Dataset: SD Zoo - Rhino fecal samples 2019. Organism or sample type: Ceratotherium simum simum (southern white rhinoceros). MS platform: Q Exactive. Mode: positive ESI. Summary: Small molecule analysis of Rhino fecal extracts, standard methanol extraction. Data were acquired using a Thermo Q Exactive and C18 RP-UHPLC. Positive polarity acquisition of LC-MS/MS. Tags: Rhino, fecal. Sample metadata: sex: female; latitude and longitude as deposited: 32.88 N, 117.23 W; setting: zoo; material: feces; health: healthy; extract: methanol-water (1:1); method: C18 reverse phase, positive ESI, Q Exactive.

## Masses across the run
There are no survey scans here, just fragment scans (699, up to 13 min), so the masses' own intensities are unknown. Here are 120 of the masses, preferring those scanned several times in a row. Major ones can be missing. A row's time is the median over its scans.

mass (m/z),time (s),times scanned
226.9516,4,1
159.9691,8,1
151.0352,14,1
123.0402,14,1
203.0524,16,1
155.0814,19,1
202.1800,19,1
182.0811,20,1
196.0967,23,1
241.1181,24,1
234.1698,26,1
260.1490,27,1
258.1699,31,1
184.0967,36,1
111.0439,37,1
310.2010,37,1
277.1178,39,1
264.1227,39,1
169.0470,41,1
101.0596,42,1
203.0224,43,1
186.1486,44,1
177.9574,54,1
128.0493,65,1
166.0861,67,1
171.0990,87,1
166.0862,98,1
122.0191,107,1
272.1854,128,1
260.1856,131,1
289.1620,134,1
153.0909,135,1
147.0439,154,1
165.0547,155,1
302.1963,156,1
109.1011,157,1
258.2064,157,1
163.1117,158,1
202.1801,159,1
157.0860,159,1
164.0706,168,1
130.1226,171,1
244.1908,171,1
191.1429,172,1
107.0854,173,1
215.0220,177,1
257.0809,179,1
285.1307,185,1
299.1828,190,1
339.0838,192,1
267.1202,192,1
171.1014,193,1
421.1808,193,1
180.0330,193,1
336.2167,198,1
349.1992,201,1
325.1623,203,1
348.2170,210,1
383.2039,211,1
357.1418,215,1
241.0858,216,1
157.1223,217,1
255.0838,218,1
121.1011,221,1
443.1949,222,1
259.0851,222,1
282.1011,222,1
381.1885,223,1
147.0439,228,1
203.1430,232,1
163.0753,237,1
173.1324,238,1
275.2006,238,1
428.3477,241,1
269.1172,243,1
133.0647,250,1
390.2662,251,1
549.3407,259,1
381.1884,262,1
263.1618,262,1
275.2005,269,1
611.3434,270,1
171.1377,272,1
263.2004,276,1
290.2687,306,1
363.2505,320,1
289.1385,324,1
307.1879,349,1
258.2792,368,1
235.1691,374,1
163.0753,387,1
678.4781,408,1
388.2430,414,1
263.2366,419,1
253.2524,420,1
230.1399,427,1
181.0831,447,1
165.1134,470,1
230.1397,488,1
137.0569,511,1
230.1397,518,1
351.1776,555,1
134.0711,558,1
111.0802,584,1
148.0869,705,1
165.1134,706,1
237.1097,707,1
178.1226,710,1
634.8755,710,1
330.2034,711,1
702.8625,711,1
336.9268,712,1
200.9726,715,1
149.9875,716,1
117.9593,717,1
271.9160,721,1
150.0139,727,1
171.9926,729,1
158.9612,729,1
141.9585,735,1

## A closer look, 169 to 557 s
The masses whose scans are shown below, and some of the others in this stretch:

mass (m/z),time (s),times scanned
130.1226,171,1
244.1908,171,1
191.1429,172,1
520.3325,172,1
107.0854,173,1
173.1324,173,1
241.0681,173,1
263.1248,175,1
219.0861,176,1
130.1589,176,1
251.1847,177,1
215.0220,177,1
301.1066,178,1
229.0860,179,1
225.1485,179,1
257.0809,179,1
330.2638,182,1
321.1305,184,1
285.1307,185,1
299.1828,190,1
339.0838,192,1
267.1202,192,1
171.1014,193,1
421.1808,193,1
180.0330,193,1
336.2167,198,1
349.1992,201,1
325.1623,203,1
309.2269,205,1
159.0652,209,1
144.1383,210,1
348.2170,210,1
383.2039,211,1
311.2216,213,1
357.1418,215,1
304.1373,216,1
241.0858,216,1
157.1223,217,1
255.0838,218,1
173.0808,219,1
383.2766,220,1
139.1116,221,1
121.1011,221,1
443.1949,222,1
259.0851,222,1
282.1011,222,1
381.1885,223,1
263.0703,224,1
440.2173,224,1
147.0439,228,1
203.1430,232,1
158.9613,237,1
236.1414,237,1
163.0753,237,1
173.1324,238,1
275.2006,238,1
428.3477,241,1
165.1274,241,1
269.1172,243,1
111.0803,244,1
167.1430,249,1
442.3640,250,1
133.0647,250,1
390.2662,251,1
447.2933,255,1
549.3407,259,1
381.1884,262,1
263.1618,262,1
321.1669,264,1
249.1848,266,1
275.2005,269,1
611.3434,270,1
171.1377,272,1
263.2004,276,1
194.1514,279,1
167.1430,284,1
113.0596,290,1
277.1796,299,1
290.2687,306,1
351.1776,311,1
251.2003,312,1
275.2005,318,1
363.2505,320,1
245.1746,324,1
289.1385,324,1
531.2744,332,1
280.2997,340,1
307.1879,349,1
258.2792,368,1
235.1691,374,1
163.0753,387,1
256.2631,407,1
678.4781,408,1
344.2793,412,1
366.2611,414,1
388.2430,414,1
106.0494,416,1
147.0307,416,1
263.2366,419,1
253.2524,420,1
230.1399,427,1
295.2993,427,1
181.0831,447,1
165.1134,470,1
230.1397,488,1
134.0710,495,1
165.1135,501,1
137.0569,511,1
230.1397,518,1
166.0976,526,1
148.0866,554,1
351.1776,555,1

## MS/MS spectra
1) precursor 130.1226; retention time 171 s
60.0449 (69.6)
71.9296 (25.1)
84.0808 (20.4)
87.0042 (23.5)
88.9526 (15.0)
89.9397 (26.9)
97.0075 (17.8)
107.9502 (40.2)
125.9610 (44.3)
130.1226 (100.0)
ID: Neutral losses: C2H6O to 84.0808. Ion C7H16NO+, likely [M+H]+ of C7H15NO; structure open.

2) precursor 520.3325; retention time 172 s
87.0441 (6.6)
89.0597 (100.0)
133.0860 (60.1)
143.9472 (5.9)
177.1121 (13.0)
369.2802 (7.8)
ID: [M+NH4]+ of C22H46O12: undecaethylene glycol, OCCOCCOCCOCCOCCOCCOCCOCCOCCOCCOCCO. Estimated probability 0.95. Likely class: Organooxygen compounds.
Chance of each structure for C22H46O12 [M+NH4]+: undecaethylene glycol, OCCOCCOCCOCCOCCOCCOCCOCCOCCOCCOCCO: 95%; other: 5%

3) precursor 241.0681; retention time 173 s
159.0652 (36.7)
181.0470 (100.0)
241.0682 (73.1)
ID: [M+Na]+ of C9H14O6: triacetin, CC(=O)OCC(COC(C)=O)OC(C)=O. Estimated probability 0.91. Likely class: Glycerolipids.
Chance of each structure for C9H14O6 [M+Na]+: triacetin, CC(=O)OCC(COC(C)=O)OC(C)=O: 91%; other: 9%

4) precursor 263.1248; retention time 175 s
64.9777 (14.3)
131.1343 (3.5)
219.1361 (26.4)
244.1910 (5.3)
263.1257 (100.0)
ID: Neutral losses: CO2 to 219.1361. Tentative composition C13H20NaO4+. A better scan would help confirm this. Estimated probability 0.70.

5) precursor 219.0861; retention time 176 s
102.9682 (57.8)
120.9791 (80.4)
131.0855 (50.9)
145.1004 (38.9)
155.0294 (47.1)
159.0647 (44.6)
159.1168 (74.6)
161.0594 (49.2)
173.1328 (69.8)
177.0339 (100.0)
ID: Appears at about the same time as scan 3, and the two masses fit one molecule, C9H14O6, as [M+Na]+ there and [M+H]+ here. The ion is then C9H15O6+.

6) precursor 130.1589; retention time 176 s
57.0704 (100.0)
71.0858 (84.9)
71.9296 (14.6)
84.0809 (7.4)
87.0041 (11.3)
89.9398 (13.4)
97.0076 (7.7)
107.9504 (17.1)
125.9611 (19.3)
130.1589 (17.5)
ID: Neutral losses: C3H9N to 71.0858. The ion is C8H20N+. Estimated probability 0.96. Likely class: Organonitrogen compounds. A better scan would help confirm this.

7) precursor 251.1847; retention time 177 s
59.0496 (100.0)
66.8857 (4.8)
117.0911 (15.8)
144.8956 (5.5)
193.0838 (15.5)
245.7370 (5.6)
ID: Ion C12H27O5+, likely [M+H]+ of C12H26O5; structure open. Estimated probability 0.94.
Chance of each structure for C12H26O5 [M+H]+: Tetrapropylene glycol, CC(O)COC(C)COC(C)COC(C)CO: 53%; CC(O)COC(C)COCC(C)OCC(C)O: 6%; 1-[2-[2-(2-hydroxypropoxy)propoxy]propoxy]propan-2-ol, CC(O)COCC(C)OCC(C)OCC(C)O: 5%; CC(O)COCC(C)OC(C)COCC(C)O: 5%; 3-[3-[3-(3-hydroxypropoxy)propoxy]propoxy]propan-1-ol, OCCCOCCCOCCCOCCCO: 5%; other: 26%

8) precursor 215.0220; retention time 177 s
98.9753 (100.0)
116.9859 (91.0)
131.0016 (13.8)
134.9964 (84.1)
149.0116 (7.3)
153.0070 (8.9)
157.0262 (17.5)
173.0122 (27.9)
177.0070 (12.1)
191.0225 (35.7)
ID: Likely calcium adduct ion: CaC7H11O5+. Estimated probability 0.90.

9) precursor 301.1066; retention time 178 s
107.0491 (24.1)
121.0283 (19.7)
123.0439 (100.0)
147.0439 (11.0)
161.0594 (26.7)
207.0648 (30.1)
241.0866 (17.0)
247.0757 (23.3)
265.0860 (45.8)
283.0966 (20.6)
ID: Ion C17H17O5+, likely [M+H]+ of C17H16O5; structure open. Estimated probability 0.90.

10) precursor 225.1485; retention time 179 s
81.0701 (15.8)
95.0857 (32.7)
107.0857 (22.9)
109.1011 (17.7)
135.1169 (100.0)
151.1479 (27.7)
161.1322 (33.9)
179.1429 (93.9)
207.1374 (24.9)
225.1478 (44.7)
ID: Ion C13H21O3+, likely [M+H]+ of C13H20O3; structure open. Estimated probability 0.71.

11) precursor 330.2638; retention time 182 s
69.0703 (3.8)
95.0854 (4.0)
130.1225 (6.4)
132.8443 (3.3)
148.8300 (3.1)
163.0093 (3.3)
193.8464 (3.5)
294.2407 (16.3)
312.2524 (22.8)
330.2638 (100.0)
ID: The ion is C18H36NO4+. Estimated probability 1.00.

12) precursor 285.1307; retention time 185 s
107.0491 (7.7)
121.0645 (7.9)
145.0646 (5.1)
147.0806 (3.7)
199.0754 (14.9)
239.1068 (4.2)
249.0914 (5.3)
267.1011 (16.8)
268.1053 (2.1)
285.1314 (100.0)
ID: Likely calcium adduct ion: CaC12H25N2OS+. Estimated probability 0.51.

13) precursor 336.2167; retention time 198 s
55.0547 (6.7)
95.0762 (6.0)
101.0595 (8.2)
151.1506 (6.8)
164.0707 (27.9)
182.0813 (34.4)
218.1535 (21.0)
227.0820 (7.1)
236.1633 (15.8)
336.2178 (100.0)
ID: The ion is C19H30NO4+. Estimated probability 0.95.

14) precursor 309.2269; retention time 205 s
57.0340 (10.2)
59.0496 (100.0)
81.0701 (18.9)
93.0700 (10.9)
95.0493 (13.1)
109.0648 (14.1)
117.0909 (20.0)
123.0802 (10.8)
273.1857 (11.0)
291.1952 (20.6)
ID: Tentative composition C15H33O6+. This spectrum alone may not be enough to confirm it. Estimated probability 0.81.
Chance of each structure for C15H32O6 [M+H]+: PPG (5), CC(O)COC(C)COC(C)COC(C)COC(C)CO: 8%; OCCCOCCCOCCCOCCCOCCCO: 4%; other: 88%

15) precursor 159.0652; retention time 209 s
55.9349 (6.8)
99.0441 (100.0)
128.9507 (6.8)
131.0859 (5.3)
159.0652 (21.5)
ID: Neutral losses: C2H4O2 to 99.0441. Tentative composition C7H11O4+. Estimated probability 0.66.

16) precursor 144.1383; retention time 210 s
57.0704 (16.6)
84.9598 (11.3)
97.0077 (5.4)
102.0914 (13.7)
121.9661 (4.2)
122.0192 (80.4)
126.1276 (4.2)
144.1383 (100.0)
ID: Neutral losses: C3H6 to 102.0914. Ion C8H18NO+, likely [M+H]+ of C8H17NO; structure open.

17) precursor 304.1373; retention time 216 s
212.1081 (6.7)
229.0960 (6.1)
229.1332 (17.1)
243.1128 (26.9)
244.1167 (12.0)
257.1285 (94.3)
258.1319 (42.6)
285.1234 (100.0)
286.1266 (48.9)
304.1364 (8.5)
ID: Tentative composition C16H19N2O4+. What was isolated is the M+1 isotope of that ion. Estimated probability 0.70.

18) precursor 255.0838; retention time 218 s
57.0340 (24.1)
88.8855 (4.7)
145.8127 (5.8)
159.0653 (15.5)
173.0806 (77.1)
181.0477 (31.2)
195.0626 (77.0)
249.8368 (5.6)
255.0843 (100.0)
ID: Neutral losses: C2H4O2 to 195.0626. Tentatively 1,3-diacetyloxypropan-2-yl propanoate, CCC(=O)OC(COC(C)=O)COC(C)=O or a related isomer (C10H16O6, [M+Na]+). Estimated probability 0.51. Likely class: Glycerolipids.
Chance of each structure for C10H16O6 [M+Na]+: 1,3-diacetyloxypropan-2-yl propanoate, CCC(=O)OC(COC(C)=O)COC(C)=O: 23%; Glycerol 1-propanoate diacetate, CCC(=O)OCC(COC(C)=O)OC(C)=O: 16%; other: 61%

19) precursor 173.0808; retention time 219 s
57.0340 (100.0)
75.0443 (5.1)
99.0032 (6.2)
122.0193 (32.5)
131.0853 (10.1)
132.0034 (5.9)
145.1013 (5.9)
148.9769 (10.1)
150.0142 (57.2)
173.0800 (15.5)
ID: Tentative composition C8H13O4+.

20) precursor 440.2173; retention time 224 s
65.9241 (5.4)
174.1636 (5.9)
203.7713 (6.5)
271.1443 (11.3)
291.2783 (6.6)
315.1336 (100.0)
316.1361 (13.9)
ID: Tentative composition C24H30N3O5+. A better scan would help confirm this. Estimated probability 0.80.

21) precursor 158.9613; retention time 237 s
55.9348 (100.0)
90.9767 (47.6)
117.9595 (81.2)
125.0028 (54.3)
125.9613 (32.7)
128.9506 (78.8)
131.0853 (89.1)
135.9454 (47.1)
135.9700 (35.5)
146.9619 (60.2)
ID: Likely salt cluster ion. Estimated probability 0.80.

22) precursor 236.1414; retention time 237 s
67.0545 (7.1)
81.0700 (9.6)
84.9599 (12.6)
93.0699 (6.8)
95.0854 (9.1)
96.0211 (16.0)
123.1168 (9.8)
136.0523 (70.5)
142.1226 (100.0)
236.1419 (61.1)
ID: Ion C11H23ClNO2+, likely [M+H]+ of C11H22ClNO2; structure open. Estimated probability 0.71.
Chance of each structure for C11H22ClNO2 [M+H]+: CC1(C)CC(O)CC(C)(C)N1OCCCl (in silico): 19%; other: 81%

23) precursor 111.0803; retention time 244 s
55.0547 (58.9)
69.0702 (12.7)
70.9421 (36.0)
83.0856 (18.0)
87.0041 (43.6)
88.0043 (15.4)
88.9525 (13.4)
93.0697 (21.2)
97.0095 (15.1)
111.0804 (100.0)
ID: Neutral losses: H2O to 93.0697, CO to 83.0856, C2H2O to 69.0702. The ion is C7H11O+.

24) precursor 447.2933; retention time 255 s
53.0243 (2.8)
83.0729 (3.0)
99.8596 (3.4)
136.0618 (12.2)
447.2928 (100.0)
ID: Tentative composition C21H44NaO8+. This ion alone may not settle the call.

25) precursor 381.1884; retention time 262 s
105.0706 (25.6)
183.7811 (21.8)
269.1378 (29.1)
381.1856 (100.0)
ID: Tentative composition C18H30NaO7+. A better scan would help confirm this. Estimated probability 0.81.

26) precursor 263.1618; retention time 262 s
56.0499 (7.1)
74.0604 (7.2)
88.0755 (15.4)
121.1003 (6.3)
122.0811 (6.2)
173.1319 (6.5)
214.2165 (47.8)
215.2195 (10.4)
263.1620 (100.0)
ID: By mass alone: 122.0811 C4H12NO3+, 88.0755 C4H10NO+, 74.0604 C3H8NO+, 56.0499 C3H6N+. No formula scored well. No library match.

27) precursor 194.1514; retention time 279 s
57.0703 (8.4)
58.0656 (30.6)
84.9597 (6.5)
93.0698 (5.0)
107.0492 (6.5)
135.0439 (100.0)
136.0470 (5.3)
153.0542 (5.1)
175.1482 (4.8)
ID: The ion is C10H21NNaO+. This ion alone may not settle the call.

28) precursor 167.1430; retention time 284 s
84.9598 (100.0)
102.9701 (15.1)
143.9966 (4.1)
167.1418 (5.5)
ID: The ion is C11H19O+. A better scan would help confirm this. Some main peaks are unassigned, so the spectrum may be mixed.

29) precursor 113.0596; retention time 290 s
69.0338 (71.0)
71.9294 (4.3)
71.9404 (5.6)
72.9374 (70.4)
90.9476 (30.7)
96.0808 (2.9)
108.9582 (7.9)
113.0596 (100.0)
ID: Tentatively (Hydroxyethyl)methacrylate, C=C(C)C(=O)OCCO (C6H10O3, [M+H-H2O]+).

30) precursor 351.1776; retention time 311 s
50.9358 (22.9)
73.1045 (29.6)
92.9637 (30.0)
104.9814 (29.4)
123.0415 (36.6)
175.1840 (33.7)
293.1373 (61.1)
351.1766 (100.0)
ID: Tentative composition C17H28NaO6+.

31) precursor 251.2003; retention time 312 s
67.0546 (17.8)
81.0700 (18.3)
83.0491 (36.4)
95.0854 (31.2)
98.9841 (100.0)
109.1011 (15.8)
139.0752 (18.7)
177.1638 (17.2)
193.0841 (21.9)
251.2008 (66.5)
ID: The ion is C16H27O2+. Estimated probability 1.00.

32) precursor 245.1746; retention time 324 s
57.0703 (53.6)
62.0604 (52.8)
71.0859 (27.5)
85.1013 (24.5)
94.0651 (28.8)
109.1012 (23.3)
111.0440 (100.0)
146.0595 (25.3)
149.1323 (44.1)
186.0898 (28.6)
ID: Tentative composition C13H25O4+. Estimated probability 0.81.

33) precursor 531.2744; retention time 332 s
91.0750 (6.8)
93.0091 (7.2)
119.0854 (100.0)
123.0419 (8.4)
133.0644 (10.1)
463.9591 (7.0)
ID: By mass alone: 133.0644 C9H9O+, 119.0854 C9H11+, 91.0750 C4H11O2+. No formula scored well. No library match.

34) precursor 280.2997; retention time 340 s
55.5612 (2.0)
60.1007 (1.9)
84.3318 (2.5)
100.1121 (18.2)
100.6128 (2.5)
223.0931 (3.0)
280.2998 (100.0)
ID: The ion is C19H38N+. A better scan would help confirm this. Estimated probability 0.93.

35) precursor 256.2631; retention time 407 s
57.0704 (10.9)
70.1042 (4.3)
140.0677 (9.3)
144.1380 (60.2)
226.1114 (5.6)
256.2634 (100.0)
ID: Ion C16H34NO+, likely [M+H]+ of C16H33NO; structure open. Estimated probability 0.81. Likely class: Fatty Acyls.
Chance of each structure for C16H33NO [M+H]+: N-(6-methylheptyl)octanamide, CCCCCCCC(=O)NCCCCCC(C)C: 26%; N-octyloctanamide, CCCCCCCCNC(=O)CCCCCCC: 7%; other: 67%

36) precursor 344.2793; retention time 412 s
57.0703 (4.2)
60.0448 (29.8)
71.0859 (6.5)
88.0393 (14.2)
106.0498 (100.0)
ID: [M+H]+, C19H37NO4, CCCCCCCCCCCCCCCC(=O)NC(CO)C(=O)O, Ser-C16:0 [level 2] Chain isomers are possible.

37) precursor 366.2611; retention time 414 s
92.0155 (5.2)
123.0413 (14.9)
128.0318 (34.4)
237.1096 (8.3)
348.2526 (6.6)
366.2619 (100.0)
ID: Comes out with scan 36, and together they fit one molecule, C19H37NO4, as [M+H]+ there and [M+Na]+ here. Tentatively Ser-C16:0, CCCCCCCCCCCCCCCC(=O)NC(CO)C(=O)O or a related isomer (C19H37NO4, [M+Na]+). Estimated probability 0.68.

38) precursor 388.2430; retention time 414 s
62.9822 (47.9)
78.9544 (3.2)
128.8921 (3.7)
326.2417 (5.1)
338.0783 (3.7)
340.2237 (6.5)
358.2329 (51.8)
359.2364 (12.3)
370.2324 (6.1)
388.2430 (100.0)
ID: Appears at about the same time as scan 36, and the two masses fit one molecule, C19H37NO4, as [M+H]+ there and [M+2Na-H]+ here. Without that clue: Neutral losses: H2O to 370.2324, CH2O to 358.2329. No formula scored well. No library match.

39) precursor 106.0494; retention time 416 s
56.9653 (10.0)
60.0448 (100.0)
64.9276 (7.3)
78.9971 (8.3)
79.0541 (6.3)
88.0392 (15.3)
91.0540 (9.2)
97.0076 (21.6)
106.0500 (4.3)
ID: Neutral losses: H2O to 88.0392, CH2O2 to 60.0448. Tentative composition C3H8NO3+. Possibly formed in the source. Estimated probability 0.82.

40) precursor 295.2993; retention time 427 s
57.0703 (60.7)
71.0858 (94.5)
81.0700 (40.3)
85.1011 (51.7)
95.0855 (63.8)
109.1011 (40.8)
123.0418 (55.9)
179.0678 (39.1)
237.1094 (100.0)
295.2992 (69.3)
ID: The ion is C20H39O+. Estimated probability 1.00.

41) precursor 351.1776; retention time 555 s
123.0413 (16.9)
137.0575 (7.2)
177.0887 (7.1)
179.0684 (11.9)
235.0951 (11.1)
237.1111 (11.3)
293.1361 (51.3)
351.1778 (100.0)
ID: Ion C17H28NaO6+, likely [M+Na]+ of C17H28O6; structure open. Estimated probability 0.84.

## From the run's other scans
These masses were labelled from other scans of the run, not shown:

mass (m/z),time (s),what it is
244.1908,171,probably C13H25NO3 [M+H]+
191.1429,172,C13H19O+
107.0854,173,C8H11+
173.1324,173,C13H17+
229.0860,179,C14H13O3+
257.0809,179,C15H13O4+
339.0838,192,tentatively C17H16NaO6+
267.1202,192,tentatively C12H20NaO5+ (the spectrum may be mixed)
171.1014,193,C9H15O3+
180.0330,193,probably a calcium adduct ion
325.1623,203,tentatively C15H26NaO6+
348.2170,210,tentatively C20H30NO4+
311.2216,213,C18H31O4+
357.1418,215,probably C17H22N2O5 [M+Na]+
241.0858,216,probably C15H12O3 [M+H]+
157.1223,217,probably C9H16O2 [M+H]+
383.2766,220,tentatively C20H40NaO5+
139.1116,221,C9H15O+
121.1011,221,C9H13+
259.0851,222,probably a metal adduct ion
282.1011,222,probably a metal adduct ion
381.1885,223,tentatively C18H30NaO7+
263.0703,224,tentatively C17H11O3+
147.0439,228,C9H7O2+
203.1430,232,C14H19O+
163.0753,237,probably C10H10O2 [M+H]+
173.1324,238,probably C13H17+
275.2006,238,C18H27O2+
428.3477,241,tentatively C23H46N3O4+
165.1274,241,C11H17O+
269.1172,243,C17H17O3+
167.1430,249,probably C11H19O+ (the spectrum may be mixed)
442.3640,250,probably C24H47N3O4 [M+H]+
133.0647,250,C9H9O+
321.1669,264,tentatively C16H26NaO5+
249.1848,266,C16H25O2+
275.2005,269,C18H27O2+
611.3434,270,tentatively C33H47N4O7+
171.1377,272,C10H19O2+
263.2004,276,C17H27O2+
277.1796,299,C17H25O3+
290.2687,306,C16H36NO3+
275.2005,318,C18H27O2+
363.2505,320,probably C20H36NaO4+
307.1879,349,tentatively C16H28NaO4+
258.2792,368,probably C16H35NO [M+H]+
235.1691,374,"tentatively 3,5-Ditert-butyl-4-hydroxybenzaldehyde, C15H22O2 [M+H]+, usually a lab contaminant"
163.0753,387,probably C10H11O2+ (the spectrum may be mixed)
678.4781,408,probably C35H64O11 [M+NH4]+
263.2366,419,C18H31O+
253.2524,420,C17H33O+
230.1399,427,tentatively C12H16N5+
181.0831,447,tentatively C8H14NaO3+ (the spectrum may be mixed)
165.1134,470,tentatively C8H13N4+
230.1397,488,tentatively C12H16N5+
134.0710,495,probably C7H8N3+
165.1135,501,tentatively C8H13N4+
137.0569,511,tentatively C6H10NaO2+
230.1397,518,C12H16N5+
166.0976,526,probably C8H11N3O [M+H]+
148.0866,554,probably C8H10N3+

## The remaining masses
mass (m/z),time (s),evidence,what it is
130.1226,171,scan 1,probably C7H15NO [M+H]+
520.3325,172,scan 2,"undecaethylene glycol, C22H46O12 [M+NH4]+, usually a lab contaminant"
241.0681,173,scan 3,"triacetin, C9H14O6 [M+Na]+"
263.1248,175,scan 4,tentatively C13H20NaO4+
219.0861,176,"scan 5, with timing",probably [M+H]+ of the molecule that gives 241.0681 (triacetin)
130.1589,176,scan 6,probably C8H20N+
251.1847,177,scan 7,probably C12H26O5 [M+H]+
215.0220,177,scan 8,probably a calcium adduct ion
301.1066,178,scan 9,probably C17H16O5 [M+H]+
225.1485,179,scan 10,probably C13H20O3 [M+H]+
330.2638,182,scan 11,C18H36NO4+
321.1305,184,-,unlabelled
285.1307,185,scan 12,probably a calcium adduct ion
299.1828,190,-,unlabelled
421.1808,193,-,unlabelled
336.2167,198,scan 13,C19H30NO4+
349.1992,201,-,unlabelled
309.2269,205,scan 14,tentatively C15H33O6+
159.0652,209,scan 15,tentatively C7H11O4+
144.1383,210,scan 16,probably C8H17NO [M+H]+
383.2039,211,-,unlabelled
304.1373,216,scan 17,perhaps an isotope peak of C16H19N2O4+
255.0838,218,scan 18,"tentatively 1,3-diacetyloxypropan-2-yl propanoate or an isomer, C10H16O6 [M+Na]+"
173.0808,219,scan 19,tentatively C8H13O4+
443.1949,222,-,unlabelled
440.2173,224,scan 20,tentatively C24H30N3O5+
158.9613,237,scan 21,probably a salt cluster ion
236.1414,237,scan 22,probably C11H22ClNO2 [M+H]+
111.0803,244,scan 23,probably C7H11O+
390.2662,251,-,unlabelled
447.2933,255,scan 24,tentatively C21H44NaO8+
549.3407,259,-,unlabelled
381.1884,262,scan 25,tentatively C18H30NaO7+
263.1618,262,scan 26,unlabelled
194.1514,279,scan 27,probably C10H21NNaO+
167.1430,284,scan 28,probably C11H19O+ (the spectrum may be mixed)
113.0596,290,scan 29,"tentatively (Hydroxyethyl)methacrylate, C6H10O3 [M+H-H2O]+, usually a lab contaminant"
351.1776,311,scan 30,tentatively C17H28NaO6+
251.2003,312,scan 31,C16H27O2+
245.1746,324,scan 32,tentatively C13H25O4+
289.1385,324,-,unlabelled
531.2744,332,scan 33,unlabelled
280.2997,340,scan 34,probably C19H38N+
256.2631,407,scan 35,probably C16H33NO [M+H]+
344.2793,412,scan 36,"putatively Ser-C16:0 or an isomer, C19H37NO4 [M+H]+"
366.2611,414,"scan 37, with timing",probably [M+Na]+ of the molecule that gives 344.2793 (putatively Ser-C16:0 or an isomer)
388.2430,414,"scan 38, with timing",probably [M+2Na-H]+ of the molecule that gives 344.2793 (putatively Ser-C16:0 or an isomer)
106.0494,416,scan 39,tentatively C3H8NO3+
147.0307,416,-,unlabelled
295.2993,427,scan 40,C20H39O+
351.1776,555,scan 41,probably C17H28O6 [M+Na]+

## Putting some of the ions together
- At 173 s, 2 masses probably come from one molecule, triacetin (C9H14O6): 241.0681 [M+Na]+ and 219.0861 [M+H]+.
- At 412 s, 3 masses probably come from one molecule, putatively Ser-C16:0 or an isomer (C19H37NO4): 344.2793 [M+H]+, 366.2611 [M+Na]+ and 388.2430 [M+2Na-H]+.